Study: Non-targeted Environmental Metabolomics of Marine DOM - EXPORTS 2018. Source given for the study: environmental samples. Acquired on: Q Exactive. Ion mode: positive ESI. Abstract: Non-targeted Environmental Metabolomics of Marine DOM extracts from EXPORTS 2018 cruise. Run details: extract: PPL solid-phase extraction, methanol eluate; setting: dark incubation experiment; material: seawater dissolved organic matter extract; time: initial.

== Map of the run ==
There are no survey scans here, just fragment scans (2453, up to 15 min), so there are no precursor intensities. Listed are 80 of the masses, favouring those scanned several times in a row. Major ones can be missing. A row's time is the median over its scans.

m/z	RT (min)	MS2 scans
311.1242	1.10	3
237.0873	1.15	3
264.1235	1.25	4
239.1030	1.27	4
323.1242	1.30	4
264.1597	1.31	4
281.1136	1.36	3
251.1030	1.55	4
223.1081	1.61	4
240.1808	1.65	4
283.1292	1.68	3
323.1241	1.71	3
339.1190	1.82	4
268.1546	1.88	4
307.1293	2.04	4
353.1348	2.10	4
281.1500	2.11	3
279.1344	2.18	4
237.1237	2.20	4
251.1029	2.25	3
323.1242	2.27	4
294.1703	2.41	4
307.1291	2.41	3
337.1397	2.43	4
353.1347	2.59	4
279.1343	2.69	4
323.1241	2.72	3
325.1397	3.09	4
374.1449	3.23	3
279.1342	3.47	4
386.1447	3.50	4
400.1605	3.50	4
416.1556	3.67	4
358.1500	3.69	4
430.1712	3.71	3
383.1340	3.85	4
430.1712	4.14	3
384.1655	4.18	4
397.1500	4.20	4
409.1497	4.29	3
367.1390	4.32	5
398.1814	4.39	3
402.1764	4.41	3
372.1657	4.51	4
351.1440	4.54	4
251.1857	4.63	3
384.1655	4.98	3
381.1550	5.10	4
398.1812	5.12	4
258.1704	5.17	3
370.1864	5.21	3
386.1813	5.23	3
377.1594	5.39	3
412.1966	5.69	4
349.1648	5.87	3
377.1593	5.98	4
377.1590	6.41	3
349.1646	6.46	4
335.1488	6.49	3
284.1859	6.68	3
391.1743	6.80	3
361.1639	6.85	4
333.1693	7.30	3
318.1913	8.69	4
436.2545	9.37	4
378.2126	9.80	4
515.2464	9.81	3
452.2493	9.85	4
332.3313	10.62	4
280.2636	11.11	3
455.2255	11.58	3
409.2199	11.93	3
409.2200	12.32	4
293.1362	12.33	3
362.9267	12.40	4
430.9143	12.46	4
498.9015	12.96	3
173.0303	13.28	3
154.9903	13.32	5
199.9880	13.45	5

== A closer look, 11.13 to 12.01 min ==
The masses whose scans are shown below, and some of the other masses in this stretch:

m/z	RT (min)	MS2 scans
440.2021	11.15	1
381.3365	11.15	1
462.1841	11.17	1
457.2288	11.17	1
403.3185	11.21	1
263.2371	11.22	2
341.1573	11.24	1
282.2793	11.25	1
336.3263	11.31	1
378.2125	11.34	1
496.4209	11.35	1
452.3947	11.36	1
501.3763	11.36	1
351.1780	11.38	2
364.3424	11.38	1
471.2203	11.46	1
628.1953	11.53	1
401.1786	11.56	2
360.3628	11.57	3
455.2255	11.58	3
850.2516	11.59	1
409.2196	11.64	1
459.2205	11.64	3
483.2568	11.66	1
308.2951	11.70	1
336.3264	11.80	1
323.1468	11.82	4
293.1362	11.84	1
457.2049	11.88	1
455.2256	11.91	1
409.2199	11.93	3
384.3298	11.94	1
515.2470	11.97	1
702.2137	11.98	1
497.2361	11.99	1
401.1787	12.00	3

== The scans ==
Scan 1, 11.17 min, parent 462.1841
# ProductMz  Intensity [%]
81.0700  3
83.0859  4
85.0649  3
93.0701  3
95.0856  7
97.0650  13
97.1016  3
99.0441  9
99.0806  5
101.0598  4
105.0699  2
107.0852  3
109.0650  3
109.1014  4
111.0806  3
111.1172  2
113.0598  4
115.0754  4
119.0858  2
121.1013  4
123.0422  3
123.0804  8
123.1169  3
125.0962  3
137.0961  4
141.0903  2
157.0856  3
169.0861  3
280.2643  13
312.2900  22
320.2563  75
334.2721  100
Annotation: By mass alone: 99.0441 C5H7O2+, 97.0650 C6H9O+, 95.0856 C7H11+.

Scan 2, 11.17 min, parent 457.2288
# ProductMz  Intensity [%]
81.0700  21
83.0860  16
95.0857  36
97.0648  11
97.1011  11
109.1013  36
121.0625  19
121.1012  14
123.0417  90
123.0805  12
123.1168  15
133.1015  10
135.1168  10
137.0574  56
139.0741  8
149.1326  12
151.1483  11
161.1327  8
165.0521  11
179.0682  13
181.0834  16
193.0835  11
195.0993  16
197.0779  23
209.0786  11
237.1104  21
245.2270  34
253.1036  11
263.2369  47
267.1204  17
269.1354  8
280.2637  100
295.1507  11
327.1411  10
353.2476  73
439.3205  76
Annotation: By mass alone: 161.1327 C12H17+, 151.1483 C11H19+, 149.1326 C11H17+, 135.1168 C10H15+, 133.1015 C10H13+, 123.1168 C9H15+, 121.1012 C9H13+, 109.1013 C8H13+, 97.1011 C7H13+, 97.0648 C6H9O+, 95.0857 C7H11+, 83.0860 C6H11+, 81.0700 C6H9+.

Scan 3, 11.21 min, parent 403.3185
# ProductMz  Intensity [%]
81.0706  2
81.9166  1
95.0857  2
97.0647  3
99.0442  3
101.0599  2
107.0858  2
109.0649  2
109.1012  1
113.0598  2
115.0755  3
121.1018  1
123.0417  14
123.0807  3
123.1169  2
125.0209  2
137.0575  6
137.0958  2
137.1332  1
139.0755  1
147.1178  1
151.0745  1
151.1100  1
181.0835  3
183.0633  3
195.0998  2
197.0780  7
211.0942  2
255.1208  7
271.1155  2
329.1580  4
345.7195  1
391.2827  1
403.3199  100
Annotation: Ion C24H44NaO3+, likely [M+Na]+ of C24H44O3; structure open. This ion alone may not settle the call.
Fragment ions: 403.3199 precursor | 195.0998 C9H16NaO3+ | 181.0835 C8H14NaO3+ | 151.1100 C8H16NaO+ | 151.0745 C9H11O2+ | 147.1178 C11H15+ | 139.0755 C8H11O2+ | 137.1332 C10H17+ | 137.0958 C9H13O+ | 137.0575 C6H10NaO2+ | 125.0209 C4H6NaO3+ | 123.1169 C9H15+ | 123.0417 C5H8NaO2+ | 121.1018 C9H13+ | 115.0755 C6H11O2+ | 113.0598 C6H9O2+ | 109.1012 C8H13+ | 109.0649 C7H9O+ | 107.0858 C8H11+ | 101.0599 C5H9O2+ | 99.0442 C5H7O2+ | 97.0647 C6H9O+ | 95.0857 C7H11+ | 81.0706 C6H9+

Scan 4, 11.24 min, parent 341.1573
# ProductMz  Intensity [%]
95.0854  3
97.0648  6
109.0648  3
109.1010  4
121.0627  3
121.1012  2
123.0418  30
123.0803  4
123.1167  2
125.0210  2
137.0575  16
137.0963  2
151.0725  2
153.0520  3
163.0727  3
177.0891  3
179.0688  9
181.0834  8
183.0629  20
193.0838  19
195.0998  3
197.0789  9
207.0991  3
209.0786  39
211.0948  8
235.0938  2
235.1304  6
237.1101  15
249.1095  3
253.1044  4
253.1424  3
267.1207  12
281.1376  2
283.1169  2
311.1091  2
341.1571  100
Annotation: Ion C15H26NaO7+, likely [M+Na]+ of C15H26O7; structure open.
Fragment ions: 341.1571 precursor | 267.1207 C12H20NaO5+ (C3H6O2 lost) | 253.1044 C11H18NaO5+ (C4H8O2 lost) | 249.1095 C12H18NaO4+ (C3H8O3 lost) | 237.1101 C11H18NaO4+ | 235.1304 C12H20NaO3+ | 235.0938 C11H16NaO4+ | 211.0948 C9H16NaO4+ | 209.0786 C9H14NaO4+ | 207.0991 C10H16NaO3+ | 197.0789 C8H14NaO4+ | 195.0998 C9H16NaO3+ | 193.0838 C9H14NaO3+ | 183.0629 C7H12NaO4+ | 181.0834 C8H14NaO3+ | 179.0688 C8H12NaO3+ | 177.0891 C9H14NaO2+ | 163.0727 C8H12NaO2+ | 153.0520 C6H10NaO3+ | 151.0725 C7H12NaO2+ | 137.0963 C9H13O+ | 137.0575 C6H10NaO2+ | 125.0210 C4H6NaO3+ | 123.1167 C9H15+ | 123.0418 C5H8NaO2+ | 121.1012 C9H13+ | 121.0627 C6H10NaO+ | 109.1010 C8H13+ | 109.0648 C7H9O+ | 97.0648 C6H9O+ | 95.0854 C7H11+

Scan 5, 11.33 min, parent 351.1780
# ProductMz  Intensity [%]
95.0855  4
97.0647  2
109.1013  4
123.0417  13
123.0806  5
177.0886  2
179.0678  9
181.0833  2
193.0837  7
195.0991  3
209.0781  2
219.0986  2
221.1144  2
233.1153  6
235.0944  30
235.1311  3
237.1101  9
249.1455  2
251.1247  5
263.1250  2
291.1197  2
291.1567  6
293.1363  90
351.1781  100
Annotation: Ion C17H28NaO6+, likely [M+Na]+ of C17H28O6; structure open.
Fragment ions: 351.1781 precursor | 293.1363 C14H22NaO5+ (C3H6O lost) | 291.1567 C15H24NaO4+ (C2H4O2 lost) | 251.1247 C12H20NaO4+ | 237.1101 C11H18NaO4+ | 235.0944 C11H16NaO4+ | 233.1153 C12H18NaO3+ | 193.0837 C9H14NaO3+ | 179.0678 C8H12NaO3+ | 123.0417 C5H8NaO2+ | 109.1013 C8H13+

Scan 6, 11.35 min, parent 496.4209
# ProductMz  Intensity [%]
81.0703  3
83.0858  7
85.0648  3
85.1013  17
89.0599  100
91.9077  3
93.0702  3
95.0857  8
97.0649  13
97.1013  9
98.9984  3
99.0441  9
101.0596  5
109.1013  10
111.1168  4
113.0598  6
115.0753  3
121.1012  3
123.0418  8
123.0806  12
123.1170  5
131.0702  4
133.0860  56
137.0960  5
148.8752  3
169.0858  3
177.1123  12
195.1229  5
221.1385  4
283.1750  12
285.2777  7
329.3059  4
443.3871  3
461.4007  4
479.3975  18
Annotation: Tentatively 3,6,9,12,15,18-Hexaoxadotriacontan-1-ol, CCCCCCCCCCCCCCOCCOCCOCCOCCOCCOCCO or a related isomer (C26H54O7, [M+NH4]+). Likely class: Organooxygen compounds.
Fragment ions: 283.1750 C12H27O7+ | 195.1229 C8H19O5+ | 137.0960 C9H13O+ | 123.1170 C9H15+ | 113.0598 C6H9O2+ | 109.1013 C8H13+ | 101.0596 C5H9O2+ | 99.0441 C5H7O2+ | 97.1013 C7H13+ | 97.0649 C6H9O+ | 95.0857 C7H11+ | 85.1013 C6H13+ | 83.0858 C6H11+

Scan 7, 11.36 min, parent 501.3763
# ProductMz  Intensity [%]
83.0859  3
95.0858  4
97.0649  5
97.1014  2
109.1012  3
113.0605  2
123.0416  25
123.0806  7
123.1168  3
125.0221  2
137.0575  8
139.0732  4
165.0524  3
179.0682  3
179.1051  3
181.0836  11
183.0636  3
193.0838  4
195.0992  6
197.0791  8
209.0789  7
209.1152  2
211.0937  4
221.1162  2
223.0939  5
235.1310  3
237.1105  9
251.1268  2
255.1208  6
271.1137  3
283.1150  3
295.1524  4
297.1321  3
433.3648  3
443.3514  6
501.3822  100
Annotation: Elutes with scan 6, and together they fit one molecule, C26H54O7, as [M+NH4]+ there and [M+Na]+ here. Going by this scan only: By mass alone: 123.1168 C9H15+, 109.1012 C8H13+, 97.1014 C7H13+, 97.0649 C6H9O+, 95.0858 C7H11+, 83.0859 C6H11+. Tentative formulas, best first: C26H54NaO7+, score 0.10.

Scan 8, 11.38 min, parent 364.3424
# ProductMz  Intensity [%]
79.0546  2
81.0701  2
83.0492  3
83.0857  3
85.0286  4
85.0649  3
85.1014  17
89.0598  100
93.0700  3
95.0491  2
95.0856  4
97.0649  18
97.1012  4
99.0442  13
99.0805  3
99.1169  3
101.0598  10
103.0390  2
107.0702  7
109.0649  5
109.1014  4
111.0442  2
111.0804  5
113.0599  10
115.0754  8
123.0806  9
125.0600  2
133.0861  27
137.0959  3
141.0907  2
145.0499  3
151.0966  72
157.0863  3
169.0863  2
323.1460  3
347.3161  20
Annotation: Tentatively 2-[2-(2-tetradecoxyethoxy)ethoxy]ethanol, CCCCCCCCCCCCCCOCCOCCOCCO or a related isomer (C20H42O4, [M+NH4]+).
Fragment ions: 347.3161 C20H43O4+ (NH3 lost) | 151.0966 C6H15O4+ | 115.0754 C6H11O2+ | 113.0599 C6H9O2+ | 111.0804 C7H11O+ | 109.0649 C7H9O+ | 107.0702 C4H11O3+ | 101.0598 C5H9O2+ | 99.0442 C5H7O2+ | 97.0649 C6H9O+ | 95.0856 C7H11+ | 85.1014 C6H13+ | 85.0286 C4H5O2+

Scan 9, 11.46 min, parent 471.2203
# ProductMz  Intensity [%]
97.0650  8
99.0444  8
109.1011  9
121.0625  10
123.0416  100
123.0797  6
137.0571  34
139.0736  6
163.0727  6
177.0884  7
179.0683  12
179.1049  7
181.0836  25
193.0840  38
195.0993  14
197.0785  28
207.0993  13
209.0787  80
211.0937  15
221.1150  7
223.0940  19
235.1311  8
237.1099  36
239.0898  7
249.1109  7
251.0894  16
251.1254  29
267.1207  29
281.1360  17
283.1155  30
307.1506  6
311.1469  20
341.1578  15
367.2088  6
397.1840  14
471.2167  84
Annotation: By mass alone: 109.1011 C8H13+, 99.0444 C5H7O2+, 97.0650 C6H9O+. Tentative formulas, best first: C21H36NaO10+, score 0.35.

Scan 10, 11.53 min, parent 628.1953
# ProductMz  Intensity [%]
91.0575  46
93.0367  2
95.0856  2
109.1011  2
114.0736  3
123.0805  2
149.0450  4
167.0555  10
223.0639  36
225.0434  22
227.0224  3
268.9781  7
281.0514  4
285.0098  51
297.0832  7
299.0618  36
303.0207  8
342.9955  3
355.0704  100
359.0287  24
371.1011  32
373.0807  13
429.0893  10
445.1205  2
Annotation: Reads as siloxane background ion.

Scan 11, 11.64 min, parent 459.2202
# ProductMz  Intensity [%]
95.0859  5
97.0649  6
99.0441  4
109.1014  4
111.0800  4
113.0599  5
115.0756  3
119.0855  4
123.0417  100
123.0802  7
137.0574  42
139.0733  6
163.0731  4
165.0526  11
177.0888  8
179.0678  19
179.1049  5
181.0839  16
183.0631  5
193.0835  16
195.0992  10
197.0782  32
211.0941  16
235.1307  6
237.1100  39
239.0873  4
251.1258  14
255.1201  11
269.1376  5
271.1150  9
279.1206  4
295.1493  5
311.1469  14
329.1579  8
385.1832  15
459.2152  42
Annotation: Probably not a sample metabolite as such: magnesium adduct ion, MgC16H38N3O8Cl+.

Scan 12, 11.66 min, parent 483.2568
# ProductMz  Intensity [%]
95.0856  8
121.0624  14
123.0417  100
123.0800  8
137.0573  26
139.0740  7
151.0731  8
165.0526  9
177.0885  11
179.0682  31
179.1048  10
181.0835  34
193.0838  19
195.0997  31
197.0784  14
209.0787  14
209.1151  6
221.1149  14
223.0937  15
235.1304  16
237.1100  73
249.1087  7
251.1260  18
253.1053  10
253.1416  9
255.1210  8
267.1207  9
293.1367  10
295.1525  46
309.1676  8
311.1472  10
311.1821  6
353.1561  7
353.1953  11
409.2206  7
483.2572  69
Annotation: By mass alone: 95.0856 C7H11+. Tentative formulas, best first: C23H40NaO9+, score 0.29.

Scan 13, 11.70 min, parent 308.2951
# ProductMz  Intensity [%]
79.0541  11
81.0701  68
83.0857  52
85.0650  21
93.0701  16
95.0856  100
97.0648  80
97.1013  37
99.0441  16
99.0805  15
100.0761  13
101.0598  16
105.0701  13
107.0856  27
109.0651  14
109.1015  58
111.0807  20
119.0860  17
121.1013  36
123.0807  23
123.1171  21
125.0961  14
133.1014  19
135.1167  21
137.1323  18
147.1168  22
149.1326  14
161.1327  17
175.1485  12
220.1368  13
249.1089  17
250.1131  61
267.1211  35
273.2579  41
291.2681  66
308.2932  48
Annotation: Ion C20H38NO+, likely [M+H]+ of C20H37NO; structure open.
Fragment ions: 308.2932 precursor | 291.2681 C20H35O+ (NH3 lost) | 273.2579 C20H33+ (H2O + NH3 lost) | 161.1327 C12H17+ | 149.1326 C11H17+ | 147.1168 C11H15+ | 137.1323 C10H17+ | 135.1167 C10H15+ | 133.1014 C10H13+ | 125.0961 C8H13O+ | 123.1171 C9H15+ | 121.1013 C9H13+ | 119.0860 C9H11+ | 111.0807 C7H11O+ | 109.1015 C8H13+ | 109.0651 C7H9O+ | 107.0856 C8H11+ | 105.0701 C8H9+ | 100.0761 C5H10NO+ | 99.0805 C6H11O+ | 97.1013 C7H13+ | 97.0648 C6H9O+ | 95.0856 C7H11+ | 93.0701 C7H9+ | 85.0650 C5H9O+ | 83.0857 C6H11+ | 81.0701 C6H9+ | 79.0541 C6H7+

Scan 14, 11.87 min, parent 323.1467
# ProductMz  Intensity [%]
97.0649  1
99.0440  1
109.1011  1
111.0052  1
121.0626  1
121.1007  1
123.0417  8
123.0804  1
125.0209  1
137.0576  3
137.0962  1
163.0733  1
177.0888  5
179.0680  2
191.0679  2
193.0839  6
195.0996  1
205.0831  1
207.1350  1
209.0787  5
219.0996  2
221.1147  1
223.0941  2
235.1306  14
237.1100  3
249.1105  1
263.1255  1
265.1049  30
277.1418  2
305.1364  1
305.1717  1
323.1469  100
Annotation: Ion C15H24NaO6+, likely [M+Na]+ of C15H24O6; structure open.
Fragment ions: 323.1469 precursor | 305.1364 C15H22NaO5+ (H2O lost) | 277.1418 C14H22NaO4+ (CH2O2 lost) | 265.1049 C12H18NaO5+ (C3H6O lost) | 263.1255 C13H20NaO4+ (C2H4O2 lost) | 249.1105 C12H18NaO4+ (C3H6O2 lost) | 237.1100 C11H18NaO4+ (C4H6O2 lost) | 235.1306 C12H20NaO3+ (C3H4O3 lost) | 223.0941 C10H16NaO4+ | 219.0996 C11H16NaO3+ | 209.0787 C9H14NaO4+ | 193.0839 C9H14NaO3+ | 191.0679 C9H12NaO3+ | 179.0680 C8H12NaO3+ | 177.0888 C9H14NaO2+ | 137.0576 C6H10NaO2+ | 123.0417 C5H8NaO2+

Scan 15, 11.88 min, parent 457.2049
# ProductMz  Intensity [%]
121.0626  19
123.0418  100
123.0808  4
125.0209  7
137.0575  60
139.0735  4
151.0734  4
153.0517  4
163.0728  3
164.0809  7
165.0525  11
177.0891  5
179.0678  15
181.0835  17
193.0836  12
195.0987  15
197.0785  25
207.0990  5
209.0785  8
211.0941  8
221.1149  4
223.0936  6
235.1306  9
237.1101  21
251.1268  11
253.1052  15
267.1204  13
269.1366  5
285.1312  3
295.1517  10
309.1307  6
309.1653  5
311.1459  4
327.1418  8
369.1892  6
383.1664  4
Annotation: Ion C20H34NaO10+, likely [M+Na]+ of C20H34O10; structure open.
Fragment ions: 369.1892 C17H30NaO7+ (C3H4O3 lost) | 327.1418 C14H24NaO7+ | 311.1459 C14H24NaO6+ | 309.1307 C14H22NaO6+ | 295.1517 C14H24NaO5+ | 269.1366 C12H22NaO5+ | 267.1204 C12H20NaO5+ | 253.1052 C11H18NaO5+ | 237.1101 C11H18NaO4+ | 235.1306 C12H20NaO3+ | 223.0936 C10H16NaO4+ | 221.1149 C11H18NaO3+ | 211.0941 C9H16NaO4+ | 209.0785 C9H14NaO4+ | 207.0990 C10H16NaO3+ | 197.0785 C8H14NaO4+ | 195.0987 C9H16NaO3+ | 193.0836 C9H14NaO3+ | 181.0835 C8H14NaO3+ | 179.0678 C8H12NaO3+ | 177.0891 C9H14NaO2+ | 165.0525 C7H10NaO3+ | 151.0734 C7H12NaO2+ | 137.0575 C6H10NaO2+ | 125.0209 C4H6NaO3+ | 123.0418 C5H8NaO2+ | 121.0626 C6H10NaO+

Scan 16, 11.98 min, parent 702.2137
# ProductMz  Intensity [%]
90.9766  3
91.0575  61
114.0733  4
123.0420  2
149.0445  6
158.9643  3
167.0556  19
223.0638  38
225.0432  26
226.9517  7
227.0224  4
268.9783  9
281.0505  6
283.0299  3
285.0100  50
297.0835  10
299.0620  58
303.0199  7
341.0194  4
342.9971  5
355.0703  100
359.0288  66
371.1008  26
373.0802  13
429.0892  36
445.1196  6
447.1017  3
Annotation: Reads as siloxane background ion.

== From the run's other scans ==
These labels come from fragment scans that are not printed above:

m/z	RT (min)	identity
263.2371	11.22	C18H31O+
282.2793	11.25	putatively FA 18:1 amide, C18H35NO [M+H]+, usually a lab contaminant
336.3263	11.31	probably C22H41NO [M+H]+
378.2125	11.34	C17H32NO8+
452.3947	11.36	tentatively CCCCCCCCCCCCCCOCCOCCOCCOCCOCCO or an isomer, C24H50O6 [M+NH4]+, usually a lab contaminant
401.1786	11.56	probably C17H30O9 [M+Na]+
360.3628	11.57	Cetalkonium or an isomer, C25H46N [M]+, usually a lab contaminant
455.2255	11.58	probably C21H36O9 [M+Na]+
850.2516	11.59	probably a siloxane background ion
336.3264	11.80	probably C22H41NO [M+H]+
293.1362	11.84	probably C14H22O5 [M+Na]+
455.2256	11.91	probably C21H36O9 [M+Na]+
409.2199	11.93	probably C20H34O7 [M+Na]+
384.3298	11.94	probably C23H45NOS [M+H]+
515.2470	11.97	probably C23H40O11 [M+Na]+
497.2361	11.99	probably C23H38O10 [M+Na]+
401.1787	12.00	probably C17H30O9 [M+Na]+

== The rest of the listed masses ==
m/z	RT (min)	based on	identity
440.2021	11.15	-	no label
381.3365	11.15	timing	probably [M+H]+ of the molecule that gives 403.3185 (C24H44O3)
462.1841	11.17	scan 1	no label
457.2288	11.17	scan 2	no label
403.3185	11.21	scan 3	probably C24H44O3 [M+Na]+
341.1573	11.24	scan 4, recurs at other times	probably C15H26O7 [M+Na]+ (perhaps background, or a peak's tail)
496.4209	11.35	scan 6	tentatively 3,6,9,12,15,18-Hexaoxadotriacontan-1-ol or an isomer, C26H54O7 [M+NH4]+, usually a lab contaminant
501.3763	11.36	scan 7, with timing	probably [M+Na]+ of the molecule that gives 496.4209 (tentatively 3,6,9,12,15,18-Hexaoxadotriacontan-1-ol or an isomer), usually a lab contaminant
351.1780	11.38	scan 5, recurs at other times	probably C17H28O6 [M+Na]+ (perhaps background, or a peak's tail)
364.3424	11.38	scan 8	tentatively 2-[2-(2-tetradecoxyethoxy)ethoxy]ethanol or an isomer, C20H42O4 [M+NH4]+, usually a lab contaminant
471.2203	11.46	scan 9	no label
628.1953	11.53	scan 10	probably a siloxane background ion
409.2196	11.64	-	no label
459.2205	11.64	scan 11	probably a magnesium adduct ion
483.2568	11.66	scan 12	no label
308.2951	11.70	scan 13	probably C20H37NO [M+H]+
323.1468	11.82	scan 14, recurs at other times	probably C15H24O6 [M+Na]+ (perhaps background, or a peak's tail)
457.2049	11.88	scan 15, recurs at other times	probably C20H34O10 [M+Na]+ (perhaps background, or a peak's tail)
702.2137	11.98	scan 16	probably a siloxane background ion

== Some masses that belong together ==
- At 11.21 min, 2 masses probably come from one molecule, C24H44O3: 403.3185 [M+Na]+ and 381.3365 [M+H]+.
- At 11.35 min, 2 masses probably come from one molecule, tentatively 3,6,9,12,15,18-Hexaoxadotriacontan-1-ol or an isomer (C26H54O7), usually a lab contaminant: 496.4209 [M+NH4]+ and 501.3763 [M+Na]+.